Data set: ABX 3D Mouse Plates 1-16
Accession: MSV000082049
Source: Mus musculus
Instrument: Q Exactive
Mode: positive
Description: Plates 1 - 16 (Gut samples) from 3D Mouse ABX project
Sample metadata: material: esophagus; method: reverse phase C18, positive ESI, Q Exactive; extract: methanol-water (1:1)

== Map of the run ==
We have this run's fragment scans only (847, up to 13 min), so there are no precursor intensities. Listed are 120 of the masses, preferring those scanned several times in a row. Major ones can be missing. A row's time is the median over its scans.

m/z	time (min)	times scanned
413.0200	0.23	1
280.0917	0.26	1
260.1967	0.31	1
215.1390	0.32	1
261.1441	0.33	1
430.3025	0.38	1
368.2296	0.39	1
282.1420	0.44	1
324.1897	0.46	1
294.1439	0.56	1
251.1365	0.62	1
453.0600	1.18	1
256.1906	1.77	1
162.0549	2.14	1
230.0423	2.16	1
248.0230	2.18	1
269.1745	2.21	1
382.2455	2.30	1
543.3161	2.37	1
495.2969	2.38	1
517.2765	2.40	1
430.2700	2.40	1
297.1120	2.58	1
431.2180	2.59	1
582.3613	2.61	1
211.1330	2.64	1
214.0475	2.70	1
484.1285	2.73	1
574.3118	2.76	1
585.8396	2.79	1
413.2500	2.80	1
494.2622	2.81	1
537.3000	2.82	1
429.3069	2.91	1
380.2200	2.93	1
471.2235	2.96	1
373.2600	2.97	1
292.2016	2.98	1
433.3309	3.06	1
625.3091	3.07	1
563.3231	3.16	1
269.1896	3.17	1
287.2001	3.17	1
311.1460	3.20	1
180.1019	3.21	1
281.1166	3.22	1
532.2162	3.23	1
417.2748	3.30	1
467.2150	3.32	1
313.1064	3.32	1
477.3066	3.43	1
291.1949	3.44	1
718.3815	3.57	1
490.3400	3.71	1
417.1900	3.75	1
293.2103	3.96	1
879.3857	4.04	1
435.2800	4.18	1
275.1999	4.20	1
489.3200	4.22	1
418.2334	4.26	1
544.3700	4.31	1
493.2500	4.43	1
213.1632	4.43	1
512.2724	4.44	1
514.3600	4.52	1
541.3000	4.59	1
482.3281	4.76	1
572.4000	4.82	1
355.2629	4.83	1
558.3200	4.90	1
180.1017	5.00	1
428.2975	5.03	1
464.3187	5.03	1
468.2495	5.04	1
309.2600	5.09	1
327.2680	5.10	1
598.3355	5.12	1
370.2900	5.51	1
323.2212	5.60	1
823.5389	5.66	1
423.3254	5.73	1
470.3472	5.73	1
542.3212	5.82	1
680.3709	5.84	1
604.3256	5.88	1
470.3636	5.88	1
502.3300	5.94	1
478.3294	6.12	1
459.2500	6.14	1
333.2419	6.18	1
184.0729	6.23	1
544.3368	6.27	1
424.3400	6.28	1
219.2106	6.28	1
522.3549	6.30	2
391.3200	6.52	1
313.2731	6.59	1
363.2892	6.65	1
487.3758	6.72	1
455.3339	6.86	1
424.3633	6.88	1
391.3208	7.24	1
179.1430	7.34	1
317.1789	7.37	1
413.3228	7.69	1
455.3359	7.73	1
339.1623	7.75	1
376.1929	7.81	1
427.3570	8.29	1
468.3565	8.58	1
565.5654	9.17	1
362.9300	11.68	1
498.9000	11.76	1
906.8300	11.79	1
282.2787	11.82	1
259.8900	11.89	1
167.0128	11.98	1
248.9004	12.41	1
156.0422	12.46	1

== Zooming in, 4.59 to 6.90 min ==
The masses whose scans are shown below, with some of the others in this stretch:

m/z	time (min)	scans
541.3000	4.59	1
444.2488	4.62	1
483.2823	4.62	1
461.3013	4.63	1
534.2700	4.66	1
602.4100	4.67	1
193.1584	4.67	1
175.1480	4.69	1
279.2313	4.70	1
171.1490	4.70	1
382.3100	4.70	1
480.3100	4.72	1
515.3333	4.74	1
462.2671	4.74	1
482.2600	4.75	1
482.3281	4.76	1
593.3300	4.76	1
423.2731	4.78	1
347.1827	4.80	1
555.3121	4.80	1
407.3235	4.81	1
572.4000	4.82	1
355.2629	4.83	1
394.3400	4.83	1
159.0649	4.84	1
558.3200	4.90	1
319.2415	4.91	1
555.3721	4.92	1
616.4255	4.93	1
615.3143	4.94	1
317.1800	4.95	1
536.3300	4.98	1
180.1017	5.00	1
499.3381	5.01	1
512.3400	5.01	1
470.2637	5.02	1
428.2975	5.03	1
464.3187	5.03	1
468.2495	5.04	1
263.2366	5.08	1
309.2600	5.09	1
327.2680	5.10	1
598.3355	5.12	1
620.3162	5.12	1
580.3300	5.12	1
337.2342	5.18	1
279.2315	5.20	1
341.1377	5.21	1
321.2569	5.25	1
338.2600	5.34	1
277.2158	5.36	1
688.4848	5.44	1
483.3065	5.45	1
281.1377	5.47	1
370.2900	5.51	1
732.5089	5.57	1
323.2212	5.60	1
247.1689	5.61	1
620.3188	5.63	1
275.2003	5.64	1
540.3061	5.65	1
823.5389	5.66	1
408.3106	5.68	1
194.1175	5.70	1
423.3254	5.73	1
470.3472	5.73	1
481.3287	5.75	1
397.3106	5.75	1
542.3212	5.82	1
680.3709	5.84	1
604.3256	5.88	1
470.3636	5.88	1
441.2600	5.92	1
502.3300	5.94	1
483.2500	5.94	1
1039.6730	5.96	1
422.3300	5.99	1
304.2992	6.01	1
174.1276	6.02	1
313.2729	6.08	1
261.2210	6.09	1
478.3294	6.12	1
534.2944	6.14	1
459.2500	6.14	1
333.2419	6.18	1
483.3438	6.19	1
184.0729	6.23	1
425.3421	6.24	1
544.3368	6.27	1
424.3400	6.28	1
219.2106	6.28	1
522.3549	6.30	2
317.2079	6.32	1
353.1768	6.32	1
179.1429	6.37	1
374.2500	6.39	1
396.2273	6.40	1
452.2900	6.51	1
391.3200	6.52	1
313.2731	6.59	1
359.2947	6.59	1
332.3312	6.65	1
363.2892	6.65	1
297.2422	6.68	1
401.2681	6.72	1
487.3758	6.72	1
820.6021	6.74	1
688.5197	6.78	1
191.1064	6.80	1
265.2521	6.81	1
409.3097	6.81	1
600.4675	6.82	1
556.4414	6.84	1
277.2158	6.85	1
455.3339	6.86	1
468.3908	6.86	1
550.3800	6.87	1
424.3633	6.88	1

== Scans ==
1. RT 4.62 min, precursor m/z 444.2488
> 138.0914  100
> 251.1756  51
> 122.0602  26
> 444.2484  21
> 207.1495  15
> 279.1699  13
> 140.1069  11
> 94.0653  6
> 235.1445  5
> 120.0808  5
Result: Candidate ion formulas, none certain: C24H34N3O5+ 0.76. Top candidate: [M+H]+ of C24H33N3O5. If C24H34N3O5+: assigned ions: 279.1699 C15H23N2O3+, 251.1756 C14H23N2O2+, 235.1445 C13H19N2O2+, 207.1495 C12H19N2O+, 140.1069 C8H14NO+, 138.0914 C8H12NO+, 122.0602 C7H8NO+, 120.0808 C8H10N+, 94.0653 C6H8N+.

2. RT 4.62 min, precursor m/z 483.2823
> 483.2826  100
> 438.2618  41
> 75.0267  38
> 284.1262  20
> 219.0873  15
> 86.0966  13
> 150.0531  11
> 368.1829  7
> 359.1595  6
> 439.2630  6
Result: Likely formula C26H40N2O5 ([M+Na]+, ion C26H40N2NaO5+). This ion alone may not settle the call.
Annotated peaks: 86.0966 = C5H12N+ | 150.0531 = C6H9NNaO2+ | 219.0873 = C10H14NNaO3+• | 284.1262 = C15H19NNaO3+ | 368.1829 = C20H27NNaO4+ | 438.2618 = C25H37NNaO4+ | 483.2826 = precursor

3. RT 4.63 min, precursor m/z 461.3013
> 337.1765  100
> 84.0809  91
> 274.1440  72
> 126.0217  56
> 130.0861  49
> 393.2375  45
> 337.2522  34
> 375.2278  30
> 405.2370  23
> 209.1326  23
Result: Comes out with scan 2, and the two masses fit one molecule, C26H40N2O5, as [M+Na]+ there and [M+H]+ here. That would make the ion C26H41N2O5+.
Annotated peaks: 84.0809 = C5H10N+ | 130.0861 = C6H12NO2+ | 209.1326 = C16H17+ | 274.1440 = C16H20NO3+ | 337.1765 = C17H25N2O5+ | 337.2522 = C24H33O+ | 375.2278 = C21H31N2O4+ | 393.2375 = C21H33N2O5+ | 405.2370 = C22H33N2O5+

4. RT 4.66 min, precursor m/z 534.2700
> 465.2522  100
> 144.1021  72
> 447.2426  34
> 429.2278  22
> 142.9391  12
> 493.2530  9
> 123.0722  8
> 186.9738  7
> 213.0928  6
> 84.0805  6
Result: Small ions: 144.1021 C7H14NO2+, 84.0805 C5H10N+. Candidate ion formulas, none certain: C28H40NO9+ 0.51.

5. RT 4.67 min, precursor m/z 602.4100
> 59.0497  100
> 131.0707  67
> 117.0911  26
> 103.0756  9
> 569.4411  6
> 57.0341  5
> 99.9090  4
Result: Candidate ion formulas, none certain: C28H60NO12+ 0.66. Top candidate: [M+NH4]+ of C28H56O12. If C28H60NO12+: assigned ions: 131.0707 C6H11O3+, 117.0911 C6H13O2+, 103.0756 C5H11O2+, 59.0497 C3H7O+, 57.0341 C3H5O+.

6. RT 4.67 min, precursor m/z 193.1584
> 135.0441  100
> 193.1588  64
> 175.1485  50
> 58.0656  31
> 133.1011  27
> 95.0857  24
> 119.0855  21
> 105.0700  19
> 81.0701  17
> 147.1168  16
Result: Likely formula C13H20O ([M+H]+, ion C13H21O+).
Annotated peaks: 81.0701 = C6H9+ | 95.0857 = C7H11+ | 105.0700 = C8H9+ | 119.0855 = C9H11+ | 133.1011 = C10H13+ | 147.1168 = C11H15+ | 175.1485 = C13H19+ | 193.1588 = precursor

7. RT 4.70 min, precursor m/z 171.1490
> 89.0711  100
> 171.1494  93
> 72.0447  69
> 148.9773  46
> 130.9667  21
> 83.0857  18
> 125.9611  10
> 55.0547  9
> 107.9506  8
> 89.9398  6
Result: [M+H]+ of C9H18N2O; a weak lead is 3-Cyclohexyl-1,1-dimethylurea, CN(C)C(=O)NC1CCCCC1 or something close to it.
Chance of each structure for C9H18N2O [M+H]+: 0.35 3-Cyclohexyl-1,1-dimethylurea, CN(C)C(=O)NC1CCCCC1 | 0.65 not listed
Annotated peaks: 55.0547 = C4H7+ | 72.0447 = C3H6NO+ | 83.0857 = C6H11+ | 89.0711 = C3H9N2O+ | 171.1494 = precursor

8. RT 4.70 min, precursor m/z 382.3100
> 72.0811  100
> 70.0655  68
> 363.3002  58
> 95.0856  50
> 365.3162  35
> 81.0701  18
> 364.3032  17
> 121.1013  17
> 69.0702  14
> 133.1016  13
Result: Small ions: 133.1016 C10H13+, 121.1013 C9H13+, 95.0856 C7H11+, 81.0701 C6H9+, 72.0811 C4H10N+, 70.0655 C4H8N+, 69.0702 C5H9+. Often a marker: 70.0655 (proline immonium); isomers are possible.

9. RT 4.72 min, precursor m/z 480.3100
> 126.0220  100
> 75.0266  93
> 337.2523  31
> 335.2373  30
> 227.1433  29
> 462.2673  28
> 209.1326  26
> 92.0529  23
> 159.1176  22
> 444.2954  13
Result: Unknown.

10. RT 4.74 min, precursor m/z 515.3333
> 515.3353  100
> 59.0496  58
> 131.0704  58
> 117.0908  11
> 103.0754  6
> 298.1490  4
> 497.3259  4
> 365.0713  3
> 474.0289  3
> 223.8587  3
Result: Candidate ion formulas, none certain: C24H52O9P+ 0.50; C29H48NaO6+ 0.24; C26H47N2O8+ 0.20. Top candidate: [M+H]+ of C24H51O9P. If C24H52O9P+: fragment formulas: 497.3259 C24H50O8P+, 131.0704 C6H11O3+, 117.0908 C6H13O2+, 103.0754 C5H11O2+, 59.0496 C3H7O+.

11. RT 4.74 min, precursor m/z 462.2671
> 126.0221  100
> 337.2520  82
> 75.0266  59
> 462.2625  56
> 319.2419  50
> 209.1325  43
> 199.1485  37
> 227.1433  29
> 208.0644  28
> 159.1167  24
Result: Candidate ion formulas, none certain: C26H40NO4S+ 0.83. If C26H40NO4S+: peaks explained: 337.2520 C24H33O+, 319.2419 C24H31+, 227.1433 C16H19O+, 209.1325 C16H17+, 208.0644 C7H14NO4S+, 199.1485 C15H19+, 159.1167 C12H15+, 126.0221 C2H8NO3S+, 75.0266 C3H7S+.

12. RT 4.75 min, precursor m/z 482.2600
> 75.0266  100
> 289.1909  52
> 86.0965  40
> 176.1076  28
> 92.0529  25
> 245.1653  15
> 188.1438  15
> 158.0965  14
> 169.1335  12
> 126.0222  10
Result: Small ions: 169.1335 C9H17N2O+, 158.0965 C11H12N+, 86.0965 C5H12N+. Often a marker: 86.0965 (leucine or isoleucine immonium); isomers are possible.

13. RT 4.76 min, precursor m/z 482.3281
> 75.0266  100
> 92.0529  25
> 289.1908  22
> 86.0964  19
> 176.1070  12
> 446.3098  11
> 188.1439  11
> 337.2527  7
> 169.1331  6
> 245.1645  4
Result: Tentatively CSCCNC(=O)CCC(C)C1CCC2C3C(O)C(O)C4CC(O)CCC4(C)C3CCC12C (C27H47NO4S, [M+H]+). Class: Steroids and steroid derivatives.
Chance of each structure for C27H47NO4S [M+H]+: 0.68 CSCCNC(=O)CCC(C)C1CCC2C3C(O)C(O)C4CC(O)CCC4(C)C3CCC12C | 0.06 CSCCNC(=O)CCC(C)C1CCC2C3C(O)CC4CC(O)CCC4(C)C3CC(O)C12C | 0.26 not listed
Annotated peaks: 75.0266 = C3H7S+ | 86.0964 = C5H12N+ | 92.0529 = C3H10NS+ | 176.1070 = C11H14NO+ | 188.1439 = C13H18N+ | 337.2527 = C24H33O+ | 446.3098 = C27H44NO2S+

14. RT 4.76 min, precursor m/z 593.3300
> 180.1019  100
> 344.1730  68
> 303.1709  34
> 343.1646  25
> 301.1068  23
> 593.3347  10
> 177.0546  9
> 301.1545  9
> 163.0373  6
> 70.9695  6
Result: Tentatively Urobilinogen, CCC1=C(C)C(Cc2[nH]c(Cc3[nH]c(CC4NC(=O)C(C)=C4CC)c(C)c3CCC(=O)O)c(CCC(=O)O)c2C)NC1=O (C33H44N4O6, [M+H]+).
Chance of each structure for C33H44N4O6 [M+H]+: 0.57 Urobilinogen, CCC1=C(C)C(Cc2[nH]c(Cc3[nH]c(CC4NC(=O)C(C)=C4CC)c(C)c3CCC(=O)O)c(CCC(=O)O)c2C)NC1=O | 0.06 CCC1=C(C)C(Cc2[nH]c(Cc3[nH]c(CC4NC(=O)C(CC)=C4C)c(C)c3CCC(=O)O)c(CCC(=O)O)c2C)NC1=O | 0.37 not listed
Annotated peaks: 177.0546 = C10H9O3+ | 180.1019 = C10H14NO2+ | 301.1068 = C17H17O5+ | 301.1545 = C17H21N2O3+ | 303.1709 = C17H23N2O3+ | 343.1646 = C19H23N2O4+ | 344.1730 = C19H24N2O4+• | 593.3347 = precursor

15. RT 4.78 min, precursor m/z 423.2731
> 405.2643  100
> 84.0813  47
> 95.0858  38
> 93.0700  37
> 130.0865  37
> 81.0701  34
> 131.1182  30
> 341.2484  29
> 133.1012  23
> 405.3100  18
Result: Mass differences fit H2O to 405.2643. Small ions: 133.1012 C10H13+, 131.1182 C6H15N2O+, 130.0865 C6H12NO2+, 95.0858 C7H11+, 93.0700 C7H9+, 84.0813 C5H10N+, 81.0701 C6H9+. Often a marker: 84.0813 (lysine or pipecolate immonium); isomers are possible. Candidate ion formulas, none certain: C23H36N4NaO2+ 0.09.

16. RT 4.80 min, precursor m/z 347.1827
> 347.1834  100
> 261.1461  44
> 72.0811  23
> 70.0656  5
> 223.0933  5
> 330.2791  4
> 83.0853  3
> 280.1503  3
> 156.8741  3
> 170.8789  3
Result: Small ions: 83.0853 C6H11+, 72.0811 C4H10N+, 70.0656 C4H8N+.

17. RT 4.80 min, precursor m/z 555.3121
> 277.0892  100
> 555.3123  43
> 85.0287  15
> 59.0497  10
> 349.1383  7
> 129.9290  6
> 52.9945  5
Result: Likely formula C27H48O10 ([M+Na]+, ion C27H48NaO10+). A better scan would help confirm this.
Annotated peaks: 59.0497 = C3H7O+ | 85.0287 = C4H5O2+ | 277.0892 = C9H18NaO8+ | 555.3123 = precursor

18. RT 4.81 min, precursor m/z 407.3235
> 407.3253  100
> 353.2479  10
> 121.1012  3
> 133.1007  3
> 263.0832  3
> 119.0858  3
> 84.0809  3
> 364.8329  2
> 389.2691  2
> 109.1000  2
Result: Small ions: 133.1007 C10H13+, 121.1012 C9H13+, 119.0858 C9H11+, 84.0809 C5H10N+. Often a marker: 84.0809 (lysine or pipecolate immonium); isomers are possible.

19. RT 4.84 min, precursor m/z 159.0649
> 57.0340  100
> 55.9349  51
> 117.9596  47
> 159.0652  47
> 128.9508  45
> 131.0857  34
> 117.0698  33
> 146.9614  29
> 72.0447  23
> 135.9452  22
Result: Likely formula C7H10O4 ([M+H]+, ion C7H11O4+).

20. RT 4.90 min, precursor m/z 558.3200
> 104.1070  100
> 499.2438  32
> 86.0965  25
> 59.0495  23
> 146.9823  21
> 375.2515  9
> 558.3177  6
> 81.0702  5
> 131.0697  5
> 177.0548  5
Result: Small ions: 104.1070 C5H14NO+, 86.0965 C5H12N+, 81.0702 C6H9+, 59.0495 C3H7O+. Often a marker: 104.1070 (choline), 86.0965 (leucine or isoleucine immonium); isomers are possible.

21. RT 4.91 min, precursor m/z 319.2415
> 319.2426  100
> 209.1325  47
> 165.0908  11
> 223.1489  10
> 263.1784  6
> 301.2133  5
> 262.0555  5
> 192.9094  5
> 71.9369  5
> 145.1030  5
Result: Best ion formula, uncertain: C24H31+. A better scan would help confirm this.
Annotated peaks: 209.1325 = C16H17+ | 223.1489 = C17H19+ | 319.2426 = precursor

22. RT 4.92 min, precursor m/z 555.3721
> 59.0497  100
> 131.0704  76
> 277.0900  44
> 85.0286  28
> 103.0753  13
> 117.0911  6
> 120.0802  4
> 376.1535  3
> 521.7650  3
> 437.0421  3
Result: Likely formula C27H54O11 ([M+H]+, ion C27H55O11+).
Chance of each structure for C27H54O11 [M+H]+: 0.15 CC(O)COC(C)COC(C)COC(C)COC(C)COC(C)COC(C)COC(C)COCCC(=O)O | 0.15 CC(O)COC(C)COC(C)COC(C)C(=O)OC(C)COC(C)COC(C)COC(C)COC(C)CO | 0.14 CC(O)COC(C)COC(C)COC(C)COC(C)COC(C)COC(C)COC(C)COC(C)C(=O)O (in silico) | 0.56 not listed
Annotated peaks: 59.0497 = C3H7O+ | 85.0286 = C4H5O2+ | 103.0753 = C5H11O2+ | 117.0911 = C6H13O2+ | 131.0704 = C6H11O3+

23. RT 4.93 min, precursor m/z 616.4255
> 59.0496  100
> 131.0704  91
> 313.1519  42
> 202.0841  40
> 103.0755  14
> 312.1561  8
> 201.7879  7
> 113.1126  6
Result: Best ion formula, uncertain: C29H62NO12+. A better scan would help confirm this.
Annotated peaks: 59.0496 = C3H7O+ | 103.0755 = C5H11O2+ | 131.0704 = C6H11O3+ | 313.1519 = C15H23NO6+•

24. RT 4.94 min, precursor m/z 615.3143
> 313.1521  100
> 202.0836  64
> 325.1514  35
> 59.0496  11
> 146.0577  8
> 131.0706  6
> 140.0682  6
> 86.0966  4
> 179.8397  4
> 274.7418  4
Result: Likely Urobilinogen, CCC1=C(C)C(Cc2[nH]c(Cc3[nH]c(CC4NC(=O)C(C)=C4CC)c(C)c3CCC(=O)O)c(CCC(=O)O)c2C)NC1=O (C33H44N4O6, [M+Na]+). Class: Tetrapyrroles and derivatives.
Chance of each structure for C33H44N4O6 [M+Na]+: 0.72 Urobilinogen, CCC1=C(C)C(Cc2[nH]c(Cc3[nH]c(CC4NC(=O)C(C)=C4CC)c(C)c3CCC(=O)O)c(CCC(=O)O)c2C)NC1=O | 0.08 CCC1=C(C)C(Cc2[nH]c(Cc3[nH]c(CC4NC(=O)C(CC)=C4C)c(C)c3CCC(=O)O)c(CCC(=O)O)c2C)NC1=O | 0.20 not listed
Annotated peaks: 59.0496 = C3H7O+ | 86.0966 = C5H12N+ | 131.0706 = C6H11O3+ | 140.0682 = C5H11NNaO2+ | 146.0577 = C7H9NNaO+ | 202.0836 = C10H13NNaO2+

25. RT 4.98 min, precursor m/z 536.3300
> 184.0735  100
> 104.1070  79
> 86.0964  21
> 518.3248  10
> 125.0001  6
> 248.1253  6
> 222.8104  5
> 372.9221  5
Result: Small ions: 104.1070 C5H14NO+, 86.0964 C5H12N+. Often a marker: 104.1070 (choline); isomers are possible.

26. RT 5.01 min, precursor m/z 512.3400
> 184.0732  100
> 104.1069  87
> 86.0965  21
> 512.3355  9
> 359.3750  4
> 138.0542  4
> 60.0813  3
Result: Small ions: 104.1069 C5H14NO+, 86.0965 C5H12N+. Often a marker: 104.1069 (choline); isomers are possible.

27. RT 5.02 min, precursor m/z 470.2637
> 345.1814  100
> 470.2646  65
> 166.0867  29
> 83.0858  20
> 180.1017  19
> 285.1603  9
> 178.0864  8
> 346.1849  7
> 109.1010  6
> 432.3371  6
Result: Small ions: 166.0867 C9H12NO2+, 109.1010 C8H13+, 83.0858 C6H11+.

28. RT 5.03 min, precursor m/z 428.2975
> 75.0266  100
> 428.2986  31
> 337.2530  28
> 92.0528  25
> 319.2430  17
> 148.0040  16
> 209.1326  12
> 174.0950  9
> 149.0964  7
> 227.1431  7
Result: Best ion formula, uncertain: C27H42NOS+.
Chance of each structure for C27H45NO3S [M+H-2H2O]+: 0.19 CSCCNC(=O)CCC(C)C1CCC2C3C=CC4CC(O)CCC4(C)C3CC(O)C12C (in silico) | 0.81 not listed
Annotated peaks: 75.0266 = C3H7S+ | 92.0528 = C3H10NS+ | 149.0964 = C10H13O+ | 174.0950 = C8H16NOS+ | 209.1326 = C16H17+ | 227.1431 = C16H19O+ | 319.2430 = C24H31+ | 337.2530 = C24H33O+ | 428.2986 = precursor

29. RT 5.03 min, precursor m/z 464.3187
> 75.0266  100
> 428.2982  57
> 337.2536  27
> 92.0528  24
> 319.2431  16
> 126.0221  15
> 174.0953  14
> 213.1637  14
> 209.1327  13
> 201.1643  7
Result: Tentatively CSCCNC(=O)CCC(C)C1CCC2C3C(O)CC4CC(O)CCC4(C)C3CC(O)C12C (C27H47NO4S, [M+H-H2O]+). Class: Steroids and steroid derivatives.
Chance of each structure for C27H47NO4S [M+H-H2O]+: 0.56 CSCCNC(=O)CCC(C)C1CCC2C3C(O)CC4CC(O)CCC4(C)C3CC(O)C12C | 0.09 CSCCNC(=O)CCC(C)C1CCC2C3C(O)C(O)C4CC(O)CCC4(C)C3CCC12C | 0.35 not listed
Annotated peaks: 75.0266 = C3H7S+ | 92.0528 = C3H10NS+ | 126.0221 = C2H8NO3S+ | 174.0953 = C8H16NOS+ | 201.1643 = C15H21+ | 209.1327 = C16H17+ | 213.1637 = C16H21+ | 319.2431 = C24H31+ | 337.2536 = C24H33O+ | 428.2982 = C27H42NOS+

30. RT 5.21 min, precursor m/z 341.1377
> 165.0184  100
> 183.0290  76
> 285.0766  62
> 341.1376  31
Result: Tentatively 8-Prenylnaringenin, CC(C)=CCc1c(O)cc(O)c2c1OC(c1ccc(O)cc1)CC2=O (C20H20O5, [M+H]+). Class: Flavonoids.
Chance of each structure for C20H20O5 [M+H]+: 0.51 8-Prenylnaringenin, CC(C)=CCc1c(O)cc(O)c2c1OC(c1ccc(O)cc1)CC2=O | 0.21 6-Prenylnaringenin, CC(C)=CCc1c(O)cc2c(c1O)C(=O)CC(c1ccc(O)cc1)O2 | 0.28 not listed
Annotated peaks: 165.0184 = C8H5O4+ | 183.0290 = C8H7O5+ | 285.0766 = C16H13O5+ | 341.1376 = precursor

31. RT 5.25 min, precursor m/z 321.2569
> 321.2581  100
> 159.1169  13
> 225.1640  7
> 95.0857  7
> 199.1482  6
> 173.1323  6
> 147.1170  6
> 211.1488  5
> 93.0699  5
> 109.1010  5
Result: Best ion formula, uncertain: C24H33+.
Chance of each structure for C24H36O2 [M+H-2H2O]+: 0.26 CC12CCC(O)CC1=CC(O)C1C2CCC2(C)C(C3=CCCC3)CCC12 | 0.08 CC12CCC(C3=CCCC3)CC1=CC(O)C1C2CCC2(C)C(O)CCC12 | 0.66 not listed
Annotated peaks: 93.0699 = C7H9+ | 95.0857 = C7H11+ | 109.1010 = C8H13+ | 147.1170 = C11H15+ | 159.1169 = C12H15+ | 173.1323 = C13H17+ | 199.1482 = C15H19+ | 211.1488 = C16H19+ | 225.1640 = C17H21+ | 321.2581 = precursor

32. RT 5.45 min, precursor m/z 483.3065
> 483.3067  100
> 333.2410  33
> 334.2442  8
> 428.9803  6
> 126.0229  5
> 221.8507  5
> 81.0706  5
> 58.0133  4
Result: Best ion formula, uncertain: C28H44NaO5+. A better scan would help confirm this.
Annotated peaks: 81.0706 = C6H9+ | 333.2410 = C19H34NaO3+ | 483.3067 = precursor

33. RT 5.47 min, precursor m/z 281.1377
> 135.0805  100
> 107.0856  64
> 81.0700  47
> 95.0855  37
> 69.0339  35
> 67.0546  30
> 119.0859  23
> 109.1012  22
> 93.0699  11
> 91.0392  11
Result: Composition C15H21O5+; not identified further. A better scan would help confirm this.
Chance of each structure for C15H22O6 [M+H-H2O]+: 0.15 Cc1ccc(C2OC(CO)C(O)C(C(O)CO)O2)cc1C | 0.06 Cc1ccc(C2OCC(O)C(C(O)C(O)CO)O2)cc1C | 0.79 not listed
Annotated peaks: 67.0546 = C5H7+ | 69.0339 = C4H5O+ | 81.0700 = C6H9+ | 91.0392 = C3H7O3+ | 93.0699 = C7H9+ | 95.0855 = C7H11+ | 107.0856 = C8H11+ | 109.1012 = C8H13+ | 119.0859 = C9H11+ | 135.0805 = C9H11O+

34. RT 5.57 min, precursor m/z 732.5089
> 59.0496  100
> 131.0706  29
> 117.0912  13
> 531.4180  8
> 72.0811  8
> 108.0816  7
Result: Small ions: 131.0706 C6H11O3+, 117.0912 C6H13O2+, 72.0811 C4H10N+, 59.0496 C3H7O+.

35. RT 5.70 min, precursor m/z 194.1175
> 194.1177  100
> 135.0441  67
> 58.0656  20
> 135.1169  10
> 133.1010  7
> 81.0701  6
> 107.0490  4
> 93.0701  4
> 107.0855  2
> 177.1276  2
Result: Composition C11H16NO2+; not identified further.
Annotated peaks: 58.0656 = C3H8N+ | 81.0701 = C6H9+ | 93.0701 = C7H9+ | 107.0490 = C7H7O+ | 133.1010 = C10H13+ | 135.0441 = C8H7O2+ | 135.1169 = C10H15+ | 194.1177 = precursor

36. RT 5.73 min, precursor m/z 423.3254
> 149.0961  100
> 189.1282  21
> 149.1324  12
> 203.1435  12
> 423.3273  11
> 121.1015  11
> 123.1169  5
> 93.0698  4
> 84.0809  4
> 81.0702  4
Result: The ion is best explained as C29H43O2+.
Annotated peaks: 81.0702 = C6H9+ | 93.0698 = C7H9+ | 121.1015 = C9H13+ | 123.1169 = C9H15+ | 149.0961 = C10H13O+ | 149.1324 = C11H17+ | 189.1282 = C13H17O+ | 203.1435 = C14H19O+ | 423.3273 = precursor

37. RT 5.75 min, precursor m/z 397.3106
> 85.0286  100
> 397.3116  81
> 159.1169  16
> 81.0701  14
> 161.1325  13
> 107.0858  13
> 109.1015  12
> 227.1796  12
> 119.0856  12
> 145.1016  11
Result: Composition C27H41O2+; not identified further.
Annotated peaks: 81.0701 = C6H9+ | 85.0286 = C4H5O2+ | 107.0858 = C8H11+ | 109.1015 = C8H13+ | 119.0856 = C9H11+ | 145.1016 = C11H13+ | 159.1169 = C12H15+ | 161.1325 = C12H17+ | 227.1796 = C17H23+ | 397.3116 = precursor

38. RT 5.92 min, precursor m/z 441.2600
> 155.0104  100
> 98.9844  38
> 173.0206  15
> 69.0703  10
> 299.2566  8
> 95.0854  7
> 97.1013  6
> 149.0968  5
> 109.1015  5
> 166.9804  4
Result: A weak lead: LPG O-14:1, C20H41O8P, [M+H]+.
Annotated peaks: 69.0703 = C5H9+ | 95.0854 = C7H11+ | 97.1013 = C7H13+ | 98.9844 = H4O4P+ | 109.1015 = C8H13+ | 149.0968 = C10H13O+ | 155.0104 = C3H8O5P+ | 173.0206 = C3H10O6P+

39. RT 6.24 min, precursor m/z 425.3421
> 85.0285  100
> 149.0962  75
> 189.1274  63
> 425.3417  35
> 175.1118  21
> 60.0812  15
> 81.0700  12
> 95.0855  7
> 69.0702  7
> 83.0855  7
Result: [M+H]+ of C29H44O2; a weak lead is alpha-Tocotrienol, CC(C)=CCCC(C)=CCCC(C)=CCCC1(C)CCc2c(C)c(O)c(C)c(C)c2O1 or something close to it.
Chance of each structure for C29H44O2 [M+H]+: 0.42 alpha-Tocotrienol, CC(C)=CCCC(C)=CCCC(C)=CCCC1(C)CCc2c(C)c(O)c(C)c(C)c2O1 | 0.10 CC(=CCCC(C)=CCCC(C)=CCCC1(C)CCc2c(C)cc(C)c(C)c2O1)CO (in silico) | 0.48 not listed
Annotated peaks: 69.0702 = C5H9+ | 81.0700 = C6H9+ | 83.0855 = C6H11+ | 85.0285 = C4H5O2+ | 95.0855 = C7H11+ | 149.0962 = C10H13O+ | 175.1118 = C12H15O+ | 189.1274 = C13H17O+ | 425.3417 = precursor

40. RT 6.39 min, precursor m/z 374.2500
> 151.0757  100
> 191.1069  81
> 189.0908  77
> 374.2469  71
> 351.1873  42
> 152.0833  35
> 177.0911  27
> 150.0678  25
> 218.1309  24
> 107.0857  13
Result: Small ions: 151.0757 C9H11O2+, 107.0857 C8H11+.

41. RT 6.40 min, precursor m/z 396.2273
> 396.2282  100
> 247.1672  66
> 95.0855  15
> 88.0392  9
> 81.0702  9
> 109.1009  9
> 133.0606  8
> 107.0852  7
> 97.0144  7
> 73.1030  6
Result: Candidate ion formulas, none certain: C23H30N3O3+ 0.74. Top candidate: [M+H]+ of C23H29N3O3. If C23H30N3O3+: assigned product ions: 133.0606 C4H9N2O3+, 109.1009 C8H13+, 107.0852 C8H11+, 95.0855 C7H11+, 88.0392 C3H6NO2+, 81.0702 C6H9+.

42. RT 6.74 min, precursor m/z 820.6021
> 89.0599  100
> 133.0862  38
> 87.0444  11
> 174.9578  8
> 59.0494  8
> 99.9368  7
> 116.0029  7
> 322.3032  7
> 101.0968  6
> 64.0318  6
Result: Best ion formula, uncertain: C40H86NO15+.
Chance of each structure for C40H82O15 [M+NH4]+: 0.36 CCCCCCCCCCCCOCCOCCOCCOCCOCCOCCOCCOCCOCCOCCOCCOCCOCCOCCO | 0.64 not listed
Annotated peaks: 59.0494 = C3H7O+ | 87.0444 = C4H7O2+ | 89.0599 = C4H9O2+ | 101.0968 = C6H13O+ | 133.0862 = C6H13O3+

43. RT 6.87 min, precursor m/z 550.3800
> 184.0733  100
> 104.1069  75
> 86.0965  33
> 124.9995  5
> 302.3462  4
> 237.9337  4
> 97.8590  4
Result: Small ions: 104.1069 C5H14NO+, 86.0965 C5H12N+. Often a marker: 104.1069 (choline); isomers are possible.

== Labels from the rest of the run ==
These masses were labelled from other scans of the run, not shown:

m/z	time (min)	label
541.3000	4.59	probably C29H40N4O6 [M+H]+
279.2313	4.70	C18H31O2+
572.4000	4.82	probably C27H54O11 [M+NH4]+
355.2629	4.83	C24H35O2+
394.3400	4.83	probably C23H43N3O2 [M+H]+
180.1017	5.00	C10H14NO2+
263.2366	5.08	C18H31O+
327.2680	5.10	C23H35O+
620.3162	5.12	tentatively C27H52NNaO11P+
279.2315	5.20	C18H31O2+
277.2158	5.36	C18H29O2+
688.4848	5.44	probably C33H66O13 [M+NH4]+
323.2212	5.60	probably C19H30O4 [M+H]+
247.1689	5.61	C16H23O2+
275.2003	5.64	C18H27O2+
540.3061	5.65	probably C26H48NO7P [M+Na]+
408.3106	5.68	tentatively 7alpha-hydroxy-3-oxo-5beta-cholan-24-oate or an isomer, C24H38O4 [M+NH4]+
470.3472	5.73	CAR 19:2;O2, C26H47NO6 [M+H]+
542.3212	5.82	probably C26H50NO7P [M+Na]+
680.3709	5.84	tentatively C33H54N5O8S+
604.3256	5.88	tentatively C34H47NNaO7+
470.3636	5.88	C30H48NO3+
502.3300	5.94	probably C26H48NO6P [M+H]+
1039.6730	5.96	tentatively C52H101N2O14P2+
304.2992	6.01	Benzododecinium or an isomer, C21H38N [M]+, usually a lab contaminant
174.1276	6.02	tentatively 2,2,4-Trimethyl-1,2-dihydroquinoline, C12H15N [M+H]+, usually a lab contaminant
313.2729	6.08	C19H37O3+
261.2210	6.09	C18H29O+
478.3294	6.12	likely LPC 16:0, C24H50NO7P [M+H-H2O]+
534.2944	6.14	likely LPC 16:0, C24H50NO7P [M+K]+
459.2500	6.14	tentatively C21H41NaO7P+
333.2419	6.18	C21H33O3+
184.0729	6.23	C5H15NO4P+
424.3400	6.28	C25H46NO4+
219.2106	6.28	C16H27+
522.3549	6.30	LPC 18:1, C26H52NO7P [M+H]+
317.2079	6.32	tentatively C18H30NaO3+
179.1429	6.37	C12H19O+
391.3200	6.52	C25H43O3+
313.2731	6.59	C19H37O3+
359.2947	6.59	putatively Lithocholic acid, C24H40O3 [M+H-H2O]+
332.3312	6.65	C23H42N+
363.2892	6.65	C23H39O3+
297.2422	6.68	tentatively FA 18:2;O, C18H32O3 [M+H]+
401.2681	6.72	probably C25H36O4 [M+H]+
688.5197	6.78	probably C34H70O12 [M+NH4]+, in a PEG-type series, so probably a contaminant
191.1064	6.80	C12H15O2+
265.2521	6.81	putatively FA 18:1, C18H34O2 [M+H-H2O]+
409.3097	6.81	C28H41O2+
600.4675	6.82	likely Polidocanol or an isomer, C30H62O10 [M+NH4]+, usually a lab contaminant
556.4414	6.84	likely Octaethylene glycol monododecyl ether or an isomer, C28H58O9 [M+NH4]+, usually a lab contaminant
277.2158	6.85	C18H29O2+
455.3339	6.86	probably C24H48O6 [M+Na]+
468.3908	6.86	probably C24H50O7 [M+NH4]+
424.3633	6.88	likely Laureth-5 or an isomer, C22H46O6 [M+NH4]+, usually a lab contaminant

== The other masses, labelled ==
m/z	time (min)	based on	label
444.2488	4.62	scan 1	unassigned
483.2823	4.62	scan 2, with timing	probably [M+Na]+ of the molecule that gives 461.3013 (C26H40N2O5)
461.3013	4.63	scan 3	probably C26H40N2O5 [M+H]+
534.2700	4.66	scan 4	unassigned
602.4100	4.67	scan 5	unassigned
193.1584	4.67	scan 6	probably C13H20O [M+H]+
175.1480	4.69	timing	probably [M+H-H2O]+ of the molecule that gives 193.1584 (C13H20O)
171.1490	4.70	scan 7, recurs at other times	tentatively 3-Cyclohexyl-1,1-dimethylurea or an isomer, C9H18N2O [M+H]+ (perhaps background, or a peak's tail)
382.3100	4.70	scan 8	unassigned
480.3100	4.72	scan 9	unassigned
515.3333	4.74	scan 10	unassigned
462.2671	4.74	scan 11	unassigned
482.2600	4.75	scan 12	unassigned
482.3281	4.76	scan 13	tentatively CSCCNC(=O)CCC(C)C1CCC2C3C(O)C(O)C4CC(O)CCC4(C)C3CCC12C, C27H47NO4S [M+H]+
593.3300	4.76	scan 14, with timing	tentatively Urobilinogen, C33H44N4O6 [M+H]+, though it may just be [M+K]+ of the molecule that gives 572.4000 (C27H54O11)
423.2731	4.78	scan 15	unassigned
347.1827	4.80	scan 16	unassigned
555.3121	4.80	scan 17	probably C27H48O10 [M+Na]+
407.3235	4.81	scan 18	unassigned
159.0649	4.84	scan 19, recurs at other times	probably C7H10O4 [M+H]+ (perhaps background, or a peak's tail)
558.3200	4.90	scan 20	unassigned
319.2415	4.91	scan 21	tentatively C24H31+
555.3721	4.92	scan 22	probably C27H54O11 [M+H]+
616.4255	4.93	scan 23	tentatively C29H62NO12+
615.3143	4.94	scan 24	likely Urobilinogen, C33H44N4O6 [M+Na]+
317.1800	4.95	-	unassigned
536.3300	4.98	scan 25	unassigned
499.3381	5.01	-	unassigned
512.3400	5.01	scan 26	unassigned
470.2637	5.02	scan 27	unassigned
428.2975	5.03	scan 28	tentatively C27H42NOS+
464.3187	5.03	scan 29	tentatively CSCCNC(=O)CCC(C)C1CCC2C3C(O)CC4CC(O)CCC4(C)C3CC(O)C12C, C27H47NO4S [M+H-H2O]+
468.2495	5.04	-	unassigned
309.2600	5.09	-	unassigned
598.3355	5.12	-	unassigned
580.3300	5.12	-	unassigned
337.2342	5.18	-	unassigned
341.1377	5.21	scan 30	tentatively 8-Prenylnaringenin, C20H20O5 [M+H]+
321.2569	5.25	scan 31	tentatively C24H33+
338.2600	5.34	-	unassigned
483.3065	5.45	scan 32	tentatively C28H44NaO5+
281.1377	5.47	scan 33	probably C15H21O5+
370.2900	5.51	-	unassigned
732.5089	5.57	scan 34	unassigned
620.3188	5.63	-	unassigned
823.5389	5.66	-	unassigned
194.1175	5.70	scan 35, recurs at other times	C11H16NO2+ (perhaps background, or a peak's tail)
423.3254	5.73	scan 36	C29H43O2+
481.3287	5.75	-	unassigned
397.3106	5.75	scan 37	C27H41O2+
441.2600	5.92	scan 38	tentatively LPG O-14:1, C20H41O8P [M+H]+
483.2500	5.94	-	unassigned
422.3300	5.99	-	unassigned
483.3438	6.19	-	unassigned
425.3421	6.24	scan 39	tentatively alpha-Tocotrienol or an isomer, C29H44O2 [M+H]+
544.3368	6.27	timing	probably [M+Na]+ of the molecule that gives 522.3549 (LPC 18:1)
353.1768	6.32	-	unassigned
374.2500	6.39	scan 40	unassigned
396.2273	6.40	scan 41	unassigned
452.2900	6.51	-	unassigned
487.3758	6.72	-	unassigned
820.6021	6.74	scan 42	tentatively C40H86NO15+
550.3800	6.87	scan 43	unassigned

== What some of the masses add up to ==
- At 4.63 min, 2 masses probably come from one molecule, C26H40N2O5: 461.3013 [M+H]+ and 483.2823 [M+Na]+.
- At 4.67 min, 2 masses probably come from one molecule, C13H20O: 193.1584 [M+H]+ and 175.1480 [M+H-H2O]+.
- At 6.30 min, 2 masses probably come from one molecule, LPC 18:1 (C26H52NO7P): 522.3549 [M+H]+ and 544.3368 [M+Na]+.